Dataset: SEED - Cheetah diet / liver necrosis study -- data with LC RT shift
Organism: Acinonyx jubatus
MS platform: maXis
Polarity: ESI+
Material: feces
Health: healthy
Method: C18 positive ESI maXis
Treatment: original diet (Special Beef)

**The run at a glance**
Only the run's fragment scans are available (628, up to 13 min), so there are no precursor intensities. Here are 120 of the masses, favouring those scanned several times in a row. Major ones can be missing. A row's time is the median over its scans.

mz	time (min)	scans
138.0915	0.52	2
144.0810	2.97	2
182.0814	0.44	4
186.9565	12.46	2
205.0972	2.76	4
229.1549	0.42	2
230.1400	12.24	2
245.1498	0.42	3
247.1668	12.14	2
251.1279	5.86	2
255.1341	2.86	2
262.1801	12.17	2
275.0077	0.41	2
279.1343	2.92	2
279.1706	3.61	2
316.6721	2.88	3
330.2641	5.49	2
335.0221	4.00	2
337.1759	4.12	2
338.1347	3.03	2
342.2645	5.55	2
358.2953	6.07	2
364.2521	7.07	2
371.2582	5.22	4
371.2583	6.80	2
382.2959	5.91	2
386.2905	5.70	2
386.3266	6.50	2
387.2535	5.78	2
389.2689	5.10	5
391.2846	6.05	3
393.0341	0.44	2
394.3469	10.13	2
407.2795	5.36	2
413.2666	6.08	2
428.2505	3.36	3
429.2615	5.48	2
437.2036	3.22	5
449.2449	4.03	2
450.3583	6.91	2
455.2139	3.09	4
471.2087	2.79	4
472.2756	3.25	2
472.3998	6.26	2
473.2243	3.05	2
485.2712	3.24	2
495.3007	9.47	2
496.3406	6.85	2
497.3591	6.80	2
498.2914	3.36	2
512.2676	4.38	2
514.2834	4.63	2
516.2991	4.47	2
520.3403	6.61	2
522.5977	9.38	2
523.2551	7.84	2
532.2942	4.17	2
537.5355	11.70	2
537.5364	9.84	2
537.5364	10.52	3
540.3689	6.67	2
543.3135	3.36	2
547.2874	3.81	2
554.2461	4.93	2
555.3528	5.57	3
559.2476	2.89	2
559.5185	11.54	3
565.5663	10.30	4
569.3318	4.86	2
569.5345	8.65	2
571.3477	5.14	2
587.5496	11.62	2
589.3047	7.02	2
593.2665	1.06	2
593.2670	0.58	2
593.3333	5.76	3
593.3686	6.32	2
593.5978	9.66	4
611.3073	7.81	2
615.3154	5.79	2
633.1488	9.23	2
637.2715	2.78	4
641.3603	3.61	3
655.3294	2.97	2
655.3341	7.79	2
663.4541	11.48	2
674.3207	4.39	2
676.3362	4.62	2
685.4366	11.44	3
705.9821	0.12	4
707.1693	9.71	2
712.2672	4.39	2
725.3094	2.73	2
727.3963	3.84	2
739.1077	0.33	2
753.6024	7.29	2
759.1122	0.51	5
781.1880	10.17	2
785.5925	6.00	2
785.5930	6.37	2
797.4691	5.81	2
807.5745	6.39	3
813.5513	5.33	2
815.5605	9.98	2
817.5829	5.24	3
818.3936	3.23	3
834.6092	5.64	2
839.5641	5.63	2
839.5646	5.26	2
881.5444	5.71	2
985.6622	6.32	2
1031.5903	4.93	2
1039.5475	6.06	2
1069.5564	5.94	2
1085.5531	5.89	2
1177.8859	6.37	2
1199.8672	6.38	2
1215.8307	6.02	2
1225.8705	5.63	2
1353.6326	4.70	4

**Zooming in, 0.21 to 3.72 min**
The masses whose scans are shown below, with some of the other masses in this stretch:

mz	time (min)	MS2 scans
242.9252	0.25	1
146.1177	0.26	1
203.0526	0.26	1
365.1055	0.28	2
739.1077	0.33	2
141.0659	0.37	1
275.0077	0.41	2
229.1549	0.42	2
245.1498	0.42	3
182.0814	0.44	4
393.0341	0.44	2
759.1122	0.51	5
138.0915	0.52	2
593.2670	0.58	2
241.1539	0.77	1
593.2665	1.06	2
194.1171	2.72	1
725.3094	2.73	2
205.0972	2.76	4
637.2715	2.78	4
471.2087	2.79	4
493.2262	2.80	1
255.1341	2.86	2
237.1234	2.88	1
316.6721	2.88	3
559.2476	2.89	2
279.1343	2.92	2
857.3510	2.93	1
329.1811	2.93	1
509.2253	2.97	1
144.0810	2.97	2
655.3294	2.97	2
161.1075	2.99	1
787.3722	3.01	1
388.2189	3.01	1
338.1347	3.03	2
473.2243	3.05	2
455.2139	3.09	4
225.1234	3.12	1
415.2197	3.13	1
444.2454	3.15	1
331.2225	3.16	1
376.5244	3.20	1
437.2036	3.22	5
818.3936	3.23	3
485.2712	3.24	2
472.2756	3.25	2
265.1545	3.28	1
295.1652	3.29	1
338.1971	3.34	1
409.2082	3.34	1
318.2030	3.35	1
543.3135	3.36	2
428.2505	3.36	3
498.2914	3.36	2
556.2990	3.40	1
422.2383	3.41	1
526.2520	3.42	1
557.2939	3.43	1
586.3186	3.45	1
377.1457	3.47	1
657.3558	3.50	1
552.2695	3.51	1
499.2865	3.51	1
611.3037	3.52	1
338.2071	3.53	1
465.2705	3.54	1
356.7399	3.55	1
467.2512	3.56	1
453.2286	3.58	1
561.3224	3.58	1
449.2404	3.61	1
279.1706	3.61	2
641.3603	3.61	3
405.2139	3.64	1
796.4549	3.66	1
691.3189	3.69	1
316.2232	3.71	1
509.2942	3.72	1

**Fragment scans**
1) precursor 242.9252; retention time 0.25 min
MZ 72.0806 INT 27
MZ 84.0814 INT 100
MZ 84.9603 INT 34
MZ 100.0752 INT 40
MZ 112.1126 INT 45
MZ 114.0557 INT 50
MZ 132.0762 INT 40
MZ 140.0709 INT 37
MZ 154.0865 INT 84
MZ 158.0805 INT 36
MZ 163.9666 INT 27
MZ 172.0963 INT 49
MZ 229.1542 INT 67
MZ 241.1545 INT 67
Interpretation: No annotation.

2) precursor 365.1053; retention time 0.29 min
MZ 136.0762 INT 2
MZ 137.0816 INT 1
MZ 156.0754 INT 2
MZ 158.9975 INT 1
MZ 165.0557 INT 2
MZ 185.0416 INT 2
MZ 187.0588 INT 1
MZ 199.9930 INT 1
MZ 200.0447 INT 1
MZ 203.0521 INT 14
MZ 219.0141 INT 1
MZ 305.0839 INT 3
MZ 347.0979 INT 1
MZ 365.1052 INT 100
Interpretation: Likely formula C12H22O11 ([M+Na]+, ion C12H22NaO11+). Confidence 0.90.
Peak formulas, by exact mass:
- m/z 165.0557 C9H9O3+
- m/z 185.0416 C6H10NaO5+
- m/z 187.0588 C6H12NaO5+
- m/z 203.0521 C6H12NaO6+
- m/z 305.0839 C10H18NaO9+
- m/z 365.1052 precursor

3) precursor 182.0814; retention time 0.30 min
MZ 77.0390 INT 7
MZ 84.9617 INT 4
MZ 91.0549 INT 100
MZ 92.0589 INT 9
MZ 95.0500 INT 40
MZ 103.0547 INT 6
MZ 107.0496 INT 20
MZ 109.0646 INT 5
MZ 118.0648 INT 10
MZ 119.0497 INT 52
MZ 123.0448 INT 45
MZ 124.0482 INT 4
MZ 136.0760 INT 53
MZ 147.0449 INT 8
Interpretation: C9H11NO3, seen as [M+H]+. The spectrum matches Tyrosine, C(N)(Cc1ccc(O)cc1)C(=O)O (MSI level 2).
Peak formulas, by exact mass:
- m/z 77.0390 C6H5+ phenyl
- m/z 91.0549 C7H7+ benzyl/tropylium
- m/z 95.0500 C6H7O+ from *c1ccc(O)cc1
- m/z 107.0496 C7H7O+ hydroxybenzyl
- m/z 119.0497 C8H7O+
- m/z 123.0448 C7H7O2+
- m/z 136.0760 C8H10NO+ tyrosine immonium

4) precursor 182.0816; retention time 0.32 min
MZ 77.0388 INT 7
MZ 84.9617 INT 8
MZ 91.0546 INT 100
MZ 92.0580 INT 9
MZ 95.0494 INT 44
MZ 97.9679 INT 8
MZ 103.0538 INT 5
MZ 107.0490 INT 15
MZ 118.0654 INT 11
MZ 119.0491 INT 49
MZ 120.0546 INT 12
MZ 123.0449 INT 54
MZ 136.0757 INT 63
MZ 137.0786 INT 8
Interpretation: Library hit: Tyrosine; C9H11NO3; [M+H]+; NC(Cc1ccc(O)cc1)C(=O)O. A positional isomer or stereoisomer could give the same spectrum.
Peak formulas, by exact mass:
- m/z 77.0388 C6H5+ phenyl
- m/z 91.0546 C7H7+ benzyl/tropylium
- m/z 95.0494 C6H7O+ from *c1ccc(O)cc1
- m/z 107.0490 C7H7O+ hydroxybenzyl
- m/z 119.0491 C8H7O+
- m/z 123.0449 C7H7O2+
- m/z 136.0757 C8H10NO+ tyrosine immonium

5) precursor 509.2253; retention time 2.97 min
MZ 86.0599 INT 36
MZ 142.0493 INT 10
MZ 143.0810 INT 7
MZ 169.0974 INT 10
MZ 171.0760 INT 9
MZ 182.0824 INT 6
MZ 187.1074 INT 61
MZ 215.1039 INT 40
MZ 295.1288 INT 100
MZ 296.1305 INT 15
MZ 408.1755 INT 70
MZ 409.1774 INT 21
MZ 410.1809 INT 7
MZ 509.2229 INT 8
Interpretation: Low-mass fragments fit 169.0974 C8H13N2O2+, 86.0599 C4H8NO+.

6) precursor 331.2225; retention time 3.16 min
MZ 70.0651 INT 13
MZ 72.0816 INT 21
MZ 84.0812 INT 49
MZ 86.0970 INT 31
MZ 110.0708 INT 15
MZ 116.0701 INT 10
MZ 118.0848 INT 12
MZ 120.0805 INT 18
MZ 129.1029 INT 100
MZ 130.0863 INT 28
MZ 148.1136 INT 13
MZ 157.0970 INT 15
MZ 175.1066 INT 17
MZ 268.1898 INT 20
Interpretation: Ion formula probably C16H31N2O5+. This scan alone may not settle the call. Confidence 0.73.
Peak formulas, by exact mass:
- m/z 70.0651 C4H8N+
- m/z 72.0816 C4H10N+
- m/z 84.0812 C5H10N+
- m/z 86.0970 C5H12N+
- m/z 116.0701 C5H10NO2+
- m/z 120.0805 C8H10N+
- m/z 129.1029 C6H13N2O+
- m/z 130.0863 C6H12NO2+
- m/z 157.0970 C7H13N2O2+

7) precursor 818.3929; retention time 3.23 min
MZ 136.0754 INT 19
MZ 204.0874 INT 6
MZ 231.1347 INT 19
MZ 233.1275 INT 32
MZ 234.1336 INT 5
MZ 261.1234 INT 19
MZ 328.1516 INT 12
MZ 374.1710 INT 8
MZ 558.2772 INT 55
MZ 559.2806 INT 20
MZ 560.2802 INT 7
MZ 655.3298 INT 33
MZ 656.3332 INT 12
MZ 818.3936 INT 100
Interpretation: Ion formula probably C38H56N7O13+. Confidence 0.64.
Peak formulas, by exact mass:
- m/z 136.0754 C8H10NO+
- m/z 233.1275 C11H15N5O+•
- m/z 261.1234 C14H17N2O3+
- m/z 374.1710 C19H24N3O5+
- m/z 558.2772 C24H40N5O10+
- m/z 655.3298 C29H47N6O11+
- m/z 818.3936 precursor

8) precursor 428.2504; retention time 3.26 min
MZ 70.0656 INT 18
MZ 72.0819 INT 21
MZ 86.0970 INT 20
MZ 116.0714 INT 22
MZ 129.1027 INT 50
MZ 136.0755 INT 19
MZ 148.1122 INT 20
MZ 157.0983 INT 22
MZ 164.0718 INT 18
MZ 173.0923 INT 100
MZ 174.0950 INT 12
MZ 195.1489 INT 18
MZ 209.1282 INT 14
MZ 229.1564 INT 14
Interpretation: Likely formula C19H33N5O6 ([M+H]+, ion C19H34N5O6+). This scan alone may not settle the call. Confidence 0.90.
Peak formulas, by exact mass:
- m/z 70.0656 C4H8N+
- m/z 86.0970 C5H12N+
- m/z 116.0714 C5H10NO2+
- m/z 129.1027 C6H13N2O+
- m/z 136.0755 C8H10NO+
- m/z 148.1122 C10H14N+
- m/z 157.0983 C7H13N2O2+
- m/z 173.0923 C7H13N2O3+
- m/z 195.1489 C11H19N2O+
- m/z 209.1282 C11H17N2O2+

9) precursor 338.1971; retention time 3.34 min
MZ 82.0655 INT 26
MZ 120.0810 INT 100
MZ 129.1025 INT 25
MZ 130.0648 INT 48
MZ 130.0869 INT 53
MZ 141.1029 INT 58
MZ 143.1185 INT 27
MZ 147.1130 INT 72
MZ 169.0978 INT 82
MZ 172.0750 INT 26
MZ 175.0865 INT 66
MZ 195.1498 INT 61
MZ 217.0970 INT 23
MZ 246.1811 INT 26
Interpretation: Low-mass fragments fit 147.1130 C6H15N2O2+, 143.1185 C7H15N2O+, 141.1029 C7H13N2O+, 129.1025 C6H13N2O+, 120.0810 C8H10N+, 82.0655 C5H8N+. Often a marker: 120.0810 (phenylalanine immonium); isomers are possible.

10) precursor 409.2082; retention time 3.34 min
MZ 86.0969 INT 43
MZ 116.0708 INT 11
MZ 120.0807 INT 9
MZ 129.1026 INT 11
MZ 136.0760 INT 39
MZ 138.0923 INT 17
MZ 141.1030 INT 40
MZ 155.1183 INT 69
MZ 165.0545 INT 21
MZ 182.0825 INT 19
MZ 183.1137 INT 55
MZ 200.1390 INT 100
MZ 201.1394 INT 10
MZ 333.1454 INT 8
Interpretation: Tentatively Asn-Leu-Tyr, CC(C)CC(NC(=O)C(N)CC(N)=O)C(=O)NC(Cc1ccc(O)cc1)C(=O)O or a related isomer (C19H28N4O6, [M+H]+). Confidence 0.52.
Peak formulas, by exact mass:
- m/z 86.0969 C5H12N+
- m/z 116.0708 C5H10NO2+
- m/z 120.0807 C8H10N+
- m/z 129.1026 C6H13N2O+
- m/z 136.0760 C8H10NO+
- m/z 138.0923 C8H12NO+
- m/z 141.1030 C7H13N2O+
- m/z 155.1183 C8H15N2O+
- m/z 165.0545 C9H9O3+
- m/z 183.1137 C9H15N2O2+
- m/z 200.1390 C9H18N3O2+
- m/z 333.1454 C17H21N2O5+
Structure candidates for C19H28N4O6 [M+H]+, most likely first:
- Asn-Leu-Tyr, CC(C)CC(NC(=O)C(N)CC(N)=O)C(=O)NC(Cc1ccc(O)cc1)C(=O)O (0.42)
- Asn-Ile-Tyr, CCC(C)C(NC(=O)C(N)CC(N)=O)C(=O)NC(Cc1ccc(O)cc1)C(=O)O (0.10)
- other (0.48)

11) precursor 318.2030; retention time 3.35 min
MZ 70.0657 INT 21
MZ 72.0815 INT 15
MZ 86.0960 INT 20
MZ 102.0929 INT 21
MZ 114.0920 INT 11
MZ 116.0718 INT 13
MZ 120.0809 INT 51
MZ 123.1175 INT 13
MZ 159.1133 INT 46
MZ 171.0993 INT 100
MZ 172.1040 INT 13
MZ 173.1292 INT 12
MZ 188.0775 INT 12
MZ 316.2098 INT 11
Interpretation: Likely formula C14H27N3O5 ([M+H]+, ion C14H28N3O5+). Confidence 0.94.
Peak formulas, by exact mass:
- m/z 70.0657 C4H8N+
- m/z 72.0815 C4H10N+
- m/z 86.0960 C5H12N+
- m/z 114.0920 C6H12NO+
- m/z 120.0809 C8H10N+
- m/z 123.1175 C9H15+
- m/z 159.1133 C7H15N2O2+
- m/z 173.1292 C8H17N2O2+
Structure candidates for C14H27N3O5 [M+H]+, most likely first:
- Ser-Val-Leu, CC(C)CC(NC(=O)C(NC(=O)C(N)CO)C(C)C)C(=O)O (0.08)
- Ser-Val-Ile, CCC(C)C(NC(=O)C(NC(=O)C(N)CO)C(C)C)C(=O)O (0.06)
- Ser-Leu-Val, CC(C)CC(NC(=O)C(N)CO)C(=O)NC(C(=O)O)C(C)C (0.04)
- other (0.82)

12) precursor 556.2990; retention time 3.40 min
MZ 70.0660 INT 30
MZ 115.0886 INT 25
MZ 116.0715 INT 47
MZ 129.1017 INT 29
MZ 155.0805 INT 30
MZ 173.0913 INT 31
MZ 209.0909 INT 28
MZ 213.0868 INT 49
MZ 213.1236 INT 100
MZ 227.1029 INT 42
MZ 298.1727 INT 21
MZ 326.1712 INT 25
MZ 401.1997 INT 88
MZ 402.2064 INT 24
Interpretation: Likely formula C25H41N5O9 ([M+H]+, ion C25H42N5O9+). This scan alone may not settle the call. Confidence 0.92.
Peak formulas, by exact mass:
- m/z 70.0660 C4H8N+
- m/z 116.0715 C5H10NO2+
- m/z 129.1017 C6H13N2O+
- m/z 155.0805 C5H9N5O+•
- m/z 209.0909 C8H11N5O2+•
- m/z 213.0868 C9H13N2O4+
- m/z 213.1236 C10H17N2O3+
- m/z 227.1029 C10H15N2O4+
- m/z 298.1727 C9H24N5O6+
- m/z 326.1712 C15H24N3O5+
Structure candidates for C25H41N5O9 [M+H]+, most likely first:
- CC(=O)NC(C(=O)NC(C(=O)NC(C(=O)N1CCCC1C(=O)N1CCCC1C(=O)O)C(C)C)C(C)O)C(C)O (in silico) (0.19)
- other (0.81)

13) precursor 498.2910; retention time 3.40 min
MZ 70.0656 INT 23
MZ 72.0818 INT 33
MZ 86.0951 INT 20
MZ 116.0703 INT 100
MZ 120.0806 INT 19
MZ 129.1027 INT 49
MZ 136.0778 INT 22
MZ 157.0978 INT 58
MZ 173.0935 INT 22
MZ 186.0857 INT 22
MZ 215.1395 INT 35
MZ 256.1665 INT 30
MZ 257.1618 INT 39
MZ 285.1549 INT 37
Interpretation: Likely formula C23H39N5O7 ([M+H]+, ion C23H40N5O7+). This scan alone may not settle the call. Confidence 0.70.
Peak formulas, by exact mass:
- m/z 70.0656 C4H8N+
- m/z 72.0818 C4H10N+
- m/z 116.0703 C5H10NO2+
- m/z 120.0806 C8H10N+
- m/z 129.1027 C6H13N2O+
- m/z 157.0978 C7H13N2O2+
- m/z 215.1395 C10H19N2O3+
- m/z 256.1665 C12H22N3O3+
- m/z 257.1618 C11H21N4O3+

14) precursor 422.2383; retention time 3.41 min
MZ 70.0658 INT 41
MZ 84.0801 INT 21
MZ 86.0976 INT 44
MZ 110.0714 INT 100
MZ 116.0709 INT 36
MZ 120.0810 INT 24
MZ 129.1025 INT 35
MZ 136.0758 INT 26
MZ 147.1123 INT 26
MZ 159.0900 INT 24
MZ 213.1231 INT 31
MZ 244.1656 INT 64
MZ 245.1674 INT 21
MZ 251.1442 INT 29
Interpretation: Low-mass fragments fit 136.0758 C8H10NO+, 129.1025 C6H13N2O+, 120.0810 C8H10N+, 116.0709 C5H10NO2+, 110.0714 C5H8N3+. Often a marker: 136.0758 (tyrosine immonium), 120.0810 (phenylalanine immonium), 110.0714 (histidine immonium); isomers are possible.

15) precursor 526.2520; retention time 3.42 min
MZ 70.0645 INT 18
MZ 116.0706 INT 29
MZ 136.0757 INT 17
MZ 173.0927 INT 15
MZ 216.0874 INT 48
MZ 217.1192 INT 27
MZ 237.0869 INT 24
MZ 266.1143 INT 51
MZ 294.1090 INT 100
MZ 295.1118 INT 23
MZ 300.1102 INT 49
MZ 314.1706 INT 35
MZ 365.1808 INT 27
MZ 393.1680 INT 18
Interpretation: Low-mass fragments fit 173.0927 C7H13N2O3+, 136.0757 C8H10NO+, 116.0706 C5H10NO2+. Often a marker: 136.0757 (tyrosine immonium); isomers are possible.

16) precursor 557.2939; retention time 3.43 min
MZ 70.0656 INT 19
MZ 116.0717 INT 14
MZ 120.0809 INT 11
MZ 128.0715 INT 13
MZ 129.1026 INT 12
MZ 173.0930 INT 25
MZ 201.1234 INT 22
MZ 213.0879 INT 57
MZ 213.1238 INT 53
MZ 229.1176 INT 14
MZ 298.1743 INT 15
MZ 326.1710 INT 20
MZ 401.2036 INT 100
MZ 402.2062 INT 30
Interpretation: Likely formula C24H40N6O9 ([M+H]+, ion C24H41N6O9+). This scan alone may not settle the call. Confidence 0.75.
Peak formulas, by exact mass:
- m/z 70.0656 C4H8N+
- m/z 116.0717 C5H10NO2+
- m/z 120.0809 C8H10N+
- m/z 128.0715 C6H10NO2+
- m/z 129.1026 C6H13N2O+
- m/z 173.0930 C7H13N2O3+
- m/z 201.1234 C9H17N2O3+
- m/z 213.1238 C10H17N2O3+
- m/z 229.1176 C10H17N2O4+
- m/z 326.1710 C15H24N3O5+
- m/z 401.2036 C17H29N4O7+

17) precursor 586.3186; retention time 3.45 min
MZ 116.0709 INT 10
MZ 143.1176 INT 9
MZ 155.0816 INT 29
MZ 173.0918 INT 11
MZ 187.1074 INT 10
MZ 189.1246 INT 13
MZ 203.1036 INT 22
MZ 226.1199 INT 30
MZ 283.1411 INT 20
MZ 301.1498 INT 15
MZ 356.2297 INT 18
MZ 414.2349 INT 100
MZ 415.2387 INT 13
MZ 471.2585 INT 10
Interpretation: Ion formula probably C25H44N7O9+. This scan alone may not settle the call. Confidence 0.72.
Peak formulas, by exact mass:
- m/z 116.0709 C5H10NO2+
- m/z 143.1176 C7H15N2O+
- m/z 155.0816 C7H11N2O2+
- m/z 173.0918 C7H13N2O3+
- m/z 187.1074 C8H15N2O3+
- m/z 283.1411 C12H19N4O4+
- m/z 301.1498 C11H25O9+
- m/z 356.2297 C16H30N5O4+
- m/z 414.2349 C18H32N5O6+

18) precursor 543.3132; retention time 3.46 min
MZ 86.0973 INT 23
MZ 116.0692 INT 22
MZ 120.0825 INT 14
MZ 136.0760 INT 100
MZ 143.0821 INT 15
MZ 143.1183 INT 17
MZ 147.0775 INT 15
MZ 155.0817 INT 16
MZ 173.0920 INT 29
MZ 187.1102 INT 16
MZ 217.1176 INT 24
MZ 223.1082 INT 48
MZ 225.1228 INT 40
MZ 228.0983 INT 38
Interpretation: Ion formula probably C24H43N6O8+. This scan alone may not settle the call. Confidence 0.71.
Peak formulas, by exact mass:
- m/z 86.0973 C5H12N+
- m/z 136.0760 C8H10NO+
- m/z 143.0821 C6H11N2O2+
- m/z 143.1183 C7H15N2O+
- m/z 147.0775 C5H11N2O3+
- m/z 155.0817 C7H11N2O2+
- m/z 173.0920 C7H13N2O3+
- m/z 187.1102 C11H13N3+•
- m/z 223.1082 C11H15N2O3+
- m/z 225.1228 C11H17N2O3+
- m/z 228.0983 C9H14N3O4+

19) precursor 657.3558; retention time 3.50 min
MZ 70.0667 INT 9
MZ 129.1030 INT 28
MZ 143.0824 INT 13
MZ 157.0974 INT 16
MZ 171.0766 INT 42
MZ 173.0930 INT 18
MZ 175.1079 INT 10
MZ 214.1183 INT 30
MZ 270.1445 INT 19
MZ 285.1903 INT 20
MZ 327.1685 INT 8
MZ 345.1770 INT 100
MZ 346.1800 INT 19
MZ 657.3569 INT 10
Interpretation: Ion formula probably C28H49N8O10+. Confidence 0.66.
Peak formulas, by exact mass:
- m/z 129.1030 C6H13N2O+
- m/z 143.0824 C6H11N2O2+
- m/z 157.0974 C7H13N2O2+
- m/z 171.0766 C7H11N2O3+
- m/z 173.0930 C7H13N2O3+
- m/z 175.1079 C7H15N2O3+
- m/z 214.1183 C9H16N3O3+
- m/z 270.1445 C12H20N3O4+
- m/z 285.1903 C11H23N7O2+•
- m/z 327.1685 C15H19N8O+
- m/z 657.3569 precursor

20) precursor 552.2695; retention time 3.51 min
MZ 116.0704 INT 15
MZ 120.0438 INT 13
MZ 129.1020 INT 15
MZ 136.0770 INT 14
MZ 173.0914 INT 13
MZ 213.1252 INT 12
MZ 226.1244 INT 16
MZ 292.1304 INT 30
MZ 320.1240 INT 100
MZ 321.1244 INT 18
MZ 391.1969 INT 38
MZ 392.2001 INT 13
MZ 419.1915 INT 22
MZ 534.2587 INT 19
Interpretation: Precursor loses H2O to 534.2587. Low-mass fragments fit 129.1020 C6H13N2O+, 116.0704 C5H10NO2+.

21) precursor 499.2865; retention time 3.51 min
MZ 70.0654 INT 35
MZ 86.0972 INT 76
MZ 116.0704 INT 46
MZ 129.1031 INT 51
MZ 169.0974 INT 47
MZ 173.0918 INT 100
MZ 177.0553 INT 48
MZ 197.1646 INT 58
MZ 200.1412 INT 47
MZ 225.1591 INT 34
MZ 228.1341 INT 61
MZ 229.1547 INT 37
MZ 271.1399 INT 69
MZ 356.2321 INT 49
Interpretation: Likely formula C22H38N6O7 ([M+H]+, ion C22H39N6O7+). This scan alone may not settle the call. Confidence 0.89.
Peak formulas, by exact mass:
- m/z 70.0654 C4H8N+
- m/z 86.0972 C5H12N+
- m/z 116.0704 C5H10NO2+
- m/z 129.1031 C6H13N2O+
- m/z 169.0974 C8H13N2O2+
- m/z 173.0918 C7H13N2O3+
- m/z 177.0553 C10H9O3+
- m/z 197.1646 C11H21N2O+
- m/z 225.1591 C12H21N2O2+
- m/z 228.1341 C10H18N3O3+
- m/z 229.1547 C11H21N2O3+
- m/z 271.1399 C11H19N4O4+
- m/z 356.2321 C19H28N6O+•

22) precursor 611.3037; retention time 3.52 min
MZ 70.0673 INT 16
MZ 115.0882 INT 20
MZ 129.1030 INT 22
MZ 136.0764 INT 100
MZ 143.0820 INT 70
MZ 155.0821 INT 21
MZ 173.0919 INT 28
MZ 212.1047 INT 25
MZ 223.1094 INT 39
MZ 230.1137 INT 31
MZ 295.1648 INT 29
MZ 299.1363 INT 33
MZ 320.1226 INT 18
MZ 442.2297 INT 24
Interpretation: Likely formula C27H42N6O10 ([M+H]+, ion C27H43N6O10+). Confidence 0.87.
Peak formulas, by exact mass:
- m/z 129.1030 C6H13N2O+
- m/z 136.0764 C8H10NO+
- m/z 143.0820 C6H11N2O2+
- m/z 155.0821 C7H11N2O2+
- m/z 173.0919 C7H13N2O3+
- m/z 212.1047 C11H16O4+•
- m/z 230.1137 C9H16N3O4+
- m/z 295.1648 C15H23N2O4+
- m/z 442.2297 C19H32N5O7+

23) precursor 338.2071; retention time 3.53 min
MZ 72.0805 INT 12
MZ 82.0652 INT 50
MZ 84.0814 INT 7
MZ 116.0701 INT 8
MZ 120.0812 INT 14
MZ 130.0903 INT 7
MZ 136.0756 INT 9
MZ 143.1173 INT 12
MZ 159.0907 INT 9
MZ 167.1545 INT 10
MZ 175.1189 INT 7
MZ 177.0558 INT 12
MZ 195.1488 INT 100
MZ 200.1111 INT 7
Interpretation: Low-mass fragments fit 167.1545 C10H19N2+, 136.0756 C8H10NO+, 120.0812 C8H10N+, 82.0652 C5H8N+, 72.0805 C4H10N+.

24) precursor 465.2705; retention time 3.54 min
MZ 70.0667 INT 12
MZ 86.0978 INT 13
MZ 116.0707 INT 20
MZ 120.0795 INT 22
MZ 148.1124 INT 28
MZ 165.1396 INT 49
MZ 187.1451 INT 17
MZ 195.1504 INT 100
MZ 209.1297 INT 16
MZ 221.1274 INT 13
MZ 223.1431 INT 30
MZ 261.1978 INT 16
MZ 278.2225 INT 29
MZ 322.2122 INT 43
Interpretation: Ion formula probably C23H37N4O6+. This scan alone may not settle the call. Confidence 0.76.
Peak formulas, by exact mass:
- m/z 116.0707 C5H10NO2+
- m/z 148.1124 C10H14N+
- m/z 165.1396 C10H17N2+
- m/z 187.1451 C9H19N2O2+
- m/z 195.1504 C11H19N2O+
- m/z 209.1297 C11H17N2O2+
- m/z 278.2225 C16H28N3O+
- m/z 322.2122 C17H28N3O3+

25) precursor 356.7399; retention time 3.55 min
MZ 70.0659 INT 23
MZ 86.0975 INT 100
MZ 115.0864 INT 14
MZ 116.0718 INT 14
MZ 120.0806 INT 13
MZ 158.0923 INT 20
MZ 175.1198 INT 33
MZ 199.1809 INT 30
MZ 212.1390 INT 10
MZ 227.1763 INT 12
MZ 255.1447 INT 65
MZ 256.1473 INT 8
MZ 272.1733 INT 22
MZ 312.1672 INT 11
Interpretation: Low-mass fragments fit 120.0806 C8H10N+, 115.0864 C5H11N2O+.

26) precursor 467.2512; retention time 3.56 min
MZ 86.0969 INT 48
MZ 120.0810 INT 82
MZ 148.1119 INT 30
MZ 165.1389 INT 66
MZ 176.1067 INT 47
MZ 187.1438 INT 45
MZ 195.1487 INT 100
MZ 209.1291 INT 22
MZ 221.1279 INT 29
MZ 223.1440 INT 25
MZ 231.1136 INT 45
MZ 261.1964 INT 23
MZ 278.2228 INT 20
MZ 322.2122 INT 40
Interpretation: Likely formula C22H34N4O7 ([M+H]+, ion C22H35N4O7+). Confidence 0.89.
Peak formulas, by exact mass:
- m/z 86.0969 C5H12N+
- m/z 120.0810 C8H10N+
- m/z 148.1119 C10H14N+
- m/z 165.1389 C10H17N2+
- m/z 176.1067 C11H14NO+
- m/z 187.1438 C9H19N2O2+
- m/z 195.1487 C11H19N2O+
- m/z 209.1291 C11H17N2O2+
- m/z 221.1279 C12H17N2O2+
- m/z 223.1440 C12H19N2O2+
- m/z 231.1136 C13H15N2O2+
- m/z 261.1964 C16H25N2O+
- m/z 278.2228 C16H28N3O+
- m/z 322.2122 C17H28N3O3+
Structure candidates for C22H34N4O7 [M+H]+, most likely first:
- CC(C)CC(NC(=O)C(NC(=O)C(N)Cc1ccccc1)C(C)O)C(=O)NC(CO)C(=O)O (in silico) (0.11)
- CCC(C)C(NC(=O)C(NC(=O)C(N)Cc1ccccc1)C(C)O)C(=O)NC(CO)C(=O)O (in silico) (0.04)
- other (0.85)

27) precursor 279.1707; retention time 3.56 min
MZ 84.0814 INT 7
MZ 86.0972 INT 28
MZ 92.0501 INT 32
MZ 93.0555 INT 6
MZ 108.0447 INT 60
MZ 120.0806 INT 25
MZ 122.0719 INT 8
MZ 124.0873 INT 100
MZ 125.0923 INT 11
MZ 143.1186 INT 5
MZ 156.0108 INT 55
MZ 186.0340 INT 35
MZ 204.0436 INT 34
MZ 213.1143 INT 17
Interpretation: Ion formula probably C15H23N2O3+.

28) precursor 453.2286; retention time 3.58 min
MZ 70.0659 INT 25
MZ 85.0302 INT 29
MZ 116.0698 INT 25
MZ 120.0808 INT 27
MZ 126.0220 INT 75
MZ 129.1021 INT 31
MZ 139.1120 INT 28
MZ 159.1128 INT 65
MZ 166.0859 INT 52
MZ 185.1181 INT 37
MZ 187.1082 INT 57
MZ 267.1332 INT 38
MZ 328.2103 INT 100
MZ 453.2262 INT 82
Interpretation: Low-mass fragments fit 159.1128 C7H15N2O2+, 139.1120 C9H15O+, 129.1021 C6H13N2O+, 120.0808 C8H10N+. Often a marker: 120.0808 (phenylalanine immonium); isomers are possible.

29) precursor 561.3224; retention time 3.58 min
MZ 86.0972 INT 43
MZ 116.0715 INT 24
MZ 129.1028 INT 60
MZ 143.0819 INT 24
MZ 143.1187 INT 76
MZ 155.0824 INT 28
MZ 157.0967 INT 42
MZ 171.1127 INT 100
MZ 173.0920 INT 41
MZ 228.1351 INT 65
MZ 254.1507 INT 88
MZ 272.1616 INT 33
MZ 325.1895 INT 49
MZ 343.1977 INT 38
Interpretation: Ion formula probably C24H45N6O9+. Confidence 0.69.
Peak formulas, by exact mass:
- m/z 86.0972 C5H12N+
- m/z 116.0715 C5H10NO2+
- m/z 129.1028 C6H13N2O+
- m/z 143.0819 C6H11N2O2+
- m/z 143.1187 C7H15N2O+
- m/z 155.0824 C7H11N2O2+
- m/z 157.0967 C7H13N2O2+
- m/z 171.1127 C8H15N2O2+
- m/z 173.0920 C7H13N2O3+
- m/z 228.1351 C10H18N3O3+
- m/z 254.1507 C12H20N3O3+
- m/z 272.1616 C12H22N3O4+
- m/z 325.1895 C17H27NO5+•
- m/z 343.1977 C15H27N4O5+

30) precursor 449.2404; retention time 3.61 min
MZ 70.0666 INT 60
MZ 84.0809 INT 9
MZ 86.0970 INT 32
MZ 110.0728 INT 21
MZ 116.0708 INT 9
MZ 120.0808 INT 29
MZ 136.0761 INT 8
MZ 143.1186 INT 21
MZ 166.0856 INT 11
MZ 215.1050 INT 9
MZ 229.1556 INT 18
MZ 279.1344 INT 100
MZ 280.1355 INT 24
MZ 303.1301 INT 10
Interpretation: Low-mass fragments fit 136.0761 C8H10NO+, 120.0808 C8H10N+, 116.0708 C5H10NO2+, 86.0970 C5H12N+, 84.0809 C5H10N+. Often a marker: 120.0808 (phenylalanine immonium), 86.0970 (leucine or isoleucine immonium); isomers are possible.

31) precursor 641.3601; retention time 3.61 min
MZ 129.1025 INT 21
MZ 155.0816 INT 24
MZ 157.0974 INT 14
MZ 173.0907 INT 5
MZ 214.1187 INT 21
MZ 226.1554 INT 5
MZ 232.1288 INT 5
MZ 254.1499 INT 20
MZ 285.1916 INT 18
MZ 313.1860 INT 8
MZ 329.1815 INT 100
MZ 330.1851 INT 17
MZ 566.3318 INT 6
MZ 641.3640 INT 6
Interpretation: Tentatively CC(C)C(NC(=O)CN)C(=O)NCC(=O)NC(C(=O)N1CCCC1C(=O)NCC(=O)NC(C(=O)NCC(=O)O)C(C)C)C(C)C or a related isomer (C28H48N8O9, [M+H]+). Confidence 0.60.
Peak formulas, by exact mass:
- m/z 129.1025 C6H13N2O+
- m/z 155.0816 C7H11N2O2+
- m/z 157.0974 C7H13N2O2+
- m/z 214.1187 C9H16N3O3+
- m/z 226.1554 C11H20N3O2+
- m/z 232.1288 C9H18N3O4+
- m/z 254.1499 C12H20N3O3+
- m/z 285.1916 C13H25N4O3+
- m/z 313.1860 C13H29O8+
- m/z 641.3640 precursor

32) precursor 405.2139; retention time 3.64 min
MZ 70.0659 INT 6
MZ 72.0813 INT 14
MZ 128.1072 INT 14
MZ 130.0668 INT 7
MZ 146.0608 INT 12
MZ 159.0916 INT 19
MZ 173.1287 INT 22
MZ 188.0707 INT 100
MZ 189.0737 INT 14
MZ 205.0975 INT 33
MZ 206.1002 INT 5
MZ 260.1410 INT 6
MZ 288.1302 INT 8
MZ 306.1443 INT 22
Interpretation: Likely CC(C)C(N)C(=O)NC(C(=O)NC(Cc1c[nH]c2ccccc12)C(=O)O)C(C)O or a close isomer (C20H28N4O5, [M+H]+). Confidence 0.72.
Peak formulas, by exact mass:
- m/z 70.0659 C4H8N+
- m/z 72.0813 C4H10N+
- m/z 128.1072 C7H14NO+
- m/z 146.0608 C9H8NO+
- m/z 159.0916 C10H11N2+
- m/z 173.1287 C8H17N2O2+
- m/z 188.0707 C11H10NO2+
- m/z 205.0975 C11H13N2O2+
- m/z 306.1443 C15H20N3O4+

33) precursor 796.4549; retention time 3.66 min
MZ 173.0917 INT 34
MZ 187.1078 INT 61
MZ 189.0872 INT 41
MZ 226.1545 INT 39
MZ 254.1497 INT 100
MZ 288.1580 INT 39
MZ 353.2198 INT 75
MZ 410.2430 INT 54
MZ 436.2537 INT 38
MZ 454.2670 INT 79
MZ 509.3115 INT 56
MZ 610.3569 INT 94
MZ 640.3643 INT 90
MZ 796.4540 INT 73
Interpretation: Ion formula probably C36H62N9O11+. Confidence 0.65.
Peak formulas, by exact mass:
- m/z 173.0917 C7H13N2O3+
- m/z 187.1078 C8H15N2O3+
- m/z 189.0872 C7H13N2O4+
- m/z 226.1545 C11H20N3O2+
- m/z 254.1497 C12H20N3O3+
- m/z 410.2430 C22H30N6O2+•
- m/z 436.2537 C20H38NO9+
- m/z 610.3569 C28H48N7O8+
- m/z 640.3643 C24H50N9O11+
- m/z 796.4540 precursor

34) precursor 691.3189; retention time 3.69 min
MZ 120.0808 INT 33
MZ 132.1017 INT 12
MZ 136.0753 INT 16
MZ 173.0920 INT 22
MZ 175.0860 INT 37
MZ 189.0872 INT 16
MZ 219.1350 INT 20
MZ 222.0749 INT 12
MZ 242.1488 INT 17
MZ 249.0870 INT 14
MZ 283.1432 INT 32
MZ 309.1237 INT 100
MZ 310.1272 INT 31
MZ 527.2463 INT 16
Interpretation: Ion formula probably C33H47N4O12+. This scan alone may not settle the call. Confidence 0.69.
Peak formulas, by exact mass:
- m/z 120.0808 C8H10N+
- m/z 132.1017 C6H14NO2+
- m/z 136.0753 C8H10NO+
- m/z 173.0920 C7H13N2O3+
- m/z 175.0860 C10H11N2O+
- m/z 189.0872 C7H13N2O4+
- m/z 219.1350 C9H19N2O4+
- m/z 222.0749 C9H10N4O3+•
- m/z 249.0870 C12H13N2O4+
- m/z 309.1237 C18H17N2O3+

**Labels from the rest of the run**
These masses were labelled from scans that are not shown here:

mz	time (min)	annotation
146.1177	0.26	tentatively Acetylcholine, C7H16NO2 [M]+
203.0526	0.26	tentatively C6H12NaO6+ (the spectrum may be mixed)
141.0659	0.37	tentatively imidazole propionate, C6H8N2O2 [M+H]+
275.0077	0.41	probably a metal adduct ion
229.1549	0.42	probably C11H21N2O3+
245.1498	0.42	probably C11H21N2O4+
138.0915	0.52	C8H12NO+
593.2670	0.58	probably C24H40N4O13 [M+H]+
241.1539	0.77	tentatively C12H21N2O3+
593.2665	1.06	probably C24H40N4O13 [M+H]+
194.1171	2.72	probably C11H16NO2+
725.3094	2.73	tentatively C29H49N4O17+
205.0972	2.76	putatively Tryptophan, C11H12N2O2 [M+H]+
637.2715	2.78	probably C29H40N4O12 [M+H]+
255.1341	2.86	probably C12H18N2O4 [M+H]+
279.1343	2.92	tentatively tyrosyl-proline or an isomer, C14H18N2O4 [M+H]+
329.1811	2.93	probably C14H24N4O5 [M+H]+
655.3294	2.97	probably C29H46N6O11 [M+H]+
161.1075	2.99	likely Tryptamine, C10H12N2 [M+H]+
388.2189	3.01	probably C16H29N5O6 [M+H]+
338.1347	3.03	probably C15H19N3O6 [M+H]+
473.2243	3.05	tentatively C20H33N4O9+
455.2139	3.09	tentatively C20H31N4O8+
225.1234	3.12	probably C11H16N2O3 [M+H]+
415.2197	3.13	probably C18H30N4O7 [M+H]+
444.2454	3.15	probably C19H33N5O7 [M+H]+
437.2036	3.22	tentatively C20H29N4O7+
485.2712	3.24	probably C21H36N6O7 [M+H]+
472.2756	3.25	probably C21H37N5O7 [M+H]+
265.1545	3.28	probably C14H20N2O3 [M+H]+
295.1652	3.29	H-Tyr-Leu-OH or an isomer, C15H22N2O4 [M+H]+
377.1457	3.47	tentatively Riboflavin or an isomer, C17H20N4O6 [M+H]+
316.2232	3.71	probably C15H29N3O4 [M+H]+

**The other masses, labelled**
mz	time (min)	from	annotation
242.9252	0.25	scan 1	unassigned
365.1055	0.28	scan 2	probably C12H22O11 [M+Na]+
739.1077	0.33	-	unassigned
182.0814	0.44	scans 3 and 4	putatively Tyrosine, C9H11NO3 [M+H]+
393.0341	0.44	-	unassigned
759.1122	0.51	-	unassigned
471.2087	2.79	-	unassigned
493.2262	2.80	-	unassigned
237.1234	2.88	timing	probably [M+H-H2O]+ of the molecule that gives 255.1341 (C12H18N2O4)
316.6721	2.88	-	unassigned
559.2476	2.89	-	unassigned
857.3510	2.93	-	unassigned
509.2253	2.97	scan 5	unassigned
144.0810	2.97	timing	probably [M+H-NH3]+ of the molecule that gives 161.1075 (likely Tryptamine)
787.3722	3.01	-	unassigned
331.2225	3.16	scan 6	tentatively C16H31N2O5+
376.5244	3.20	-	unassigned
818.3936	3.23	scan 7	tentatively C38H56N7O13+
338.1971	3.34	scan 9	unassigned
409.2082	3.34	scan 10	tentatively Asn-Leu-Tyr or an isomer, C19H28N4O6 [M+H]+
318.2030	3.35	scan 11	probably C14H27N3O5 [M+H]+
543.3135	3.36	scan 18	tentatively C24H43N6O8+
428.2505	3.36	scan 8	probably C19H33N5O6 [M+H]+
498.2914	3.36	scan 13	probably C23H39N5O7 [M+H]+
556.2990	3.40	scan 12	probably C25H41N5O9 [M+H]+
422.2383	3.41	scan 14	unassigned
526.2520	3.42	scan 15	unassigned
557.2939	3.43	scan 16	probably C24H40N6O9 [M+H]+
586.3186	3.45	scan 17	tentatively C25H44N7O9+
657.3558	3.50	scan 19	tentatively C28H49N8O10+
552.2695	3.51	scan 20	unassigned
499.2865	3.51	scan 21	probably C22H38N6O7 [M+H]+
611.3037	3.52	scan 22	probably C27H42N6O10 [M+H]+
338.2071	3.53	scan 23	unassigned
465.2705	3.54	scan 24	tentatively C23H37N4O6+
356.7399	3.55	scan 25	unassigned
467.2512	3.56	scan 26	probably C22H34N4O7 [M+H]+
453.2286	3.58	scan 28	unassigned
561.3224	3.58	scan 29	tentatively C24H45N6O9+
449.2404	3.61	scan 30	unassigned
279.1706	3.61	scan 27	tentatively C15H23N2O3+
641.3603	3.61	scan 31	tentatively CC(C)C(NC(=O)CN)C(=O)NCC(=O)NC(C(=O)N1CCCC1C(=O)NCC(=O)NC(C(=O)NCC(=O)O)C(C)C)C(C)C or an isomer, C28H48N8O9 [M+H]+
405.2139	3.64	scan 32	likely CC(C)C(N)C(=O)NC(C(=O)NC(Cc1c[nH]c2ccccc12)C(=O)O)C(C)O or an isomer, C20H28N4O5 [M+H]+
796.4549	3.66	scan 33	tentatively C36H62N9O11+
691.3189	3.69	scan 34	tentatively C33H47N4O12+
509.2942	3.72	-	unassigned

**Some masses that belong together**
- At 2.86 min, 2 masses probably come from one molecule, C12H18N2O4: 255.1341 [M+H]+ and 237.1234 [M+H-H2O]+.
- At 2.99 min, 2 masses probably come from one molecule, likely Tryptamine (C10H12N2): 161.1075 [M+H]+ and 144.0810 [M+H-NH3]+.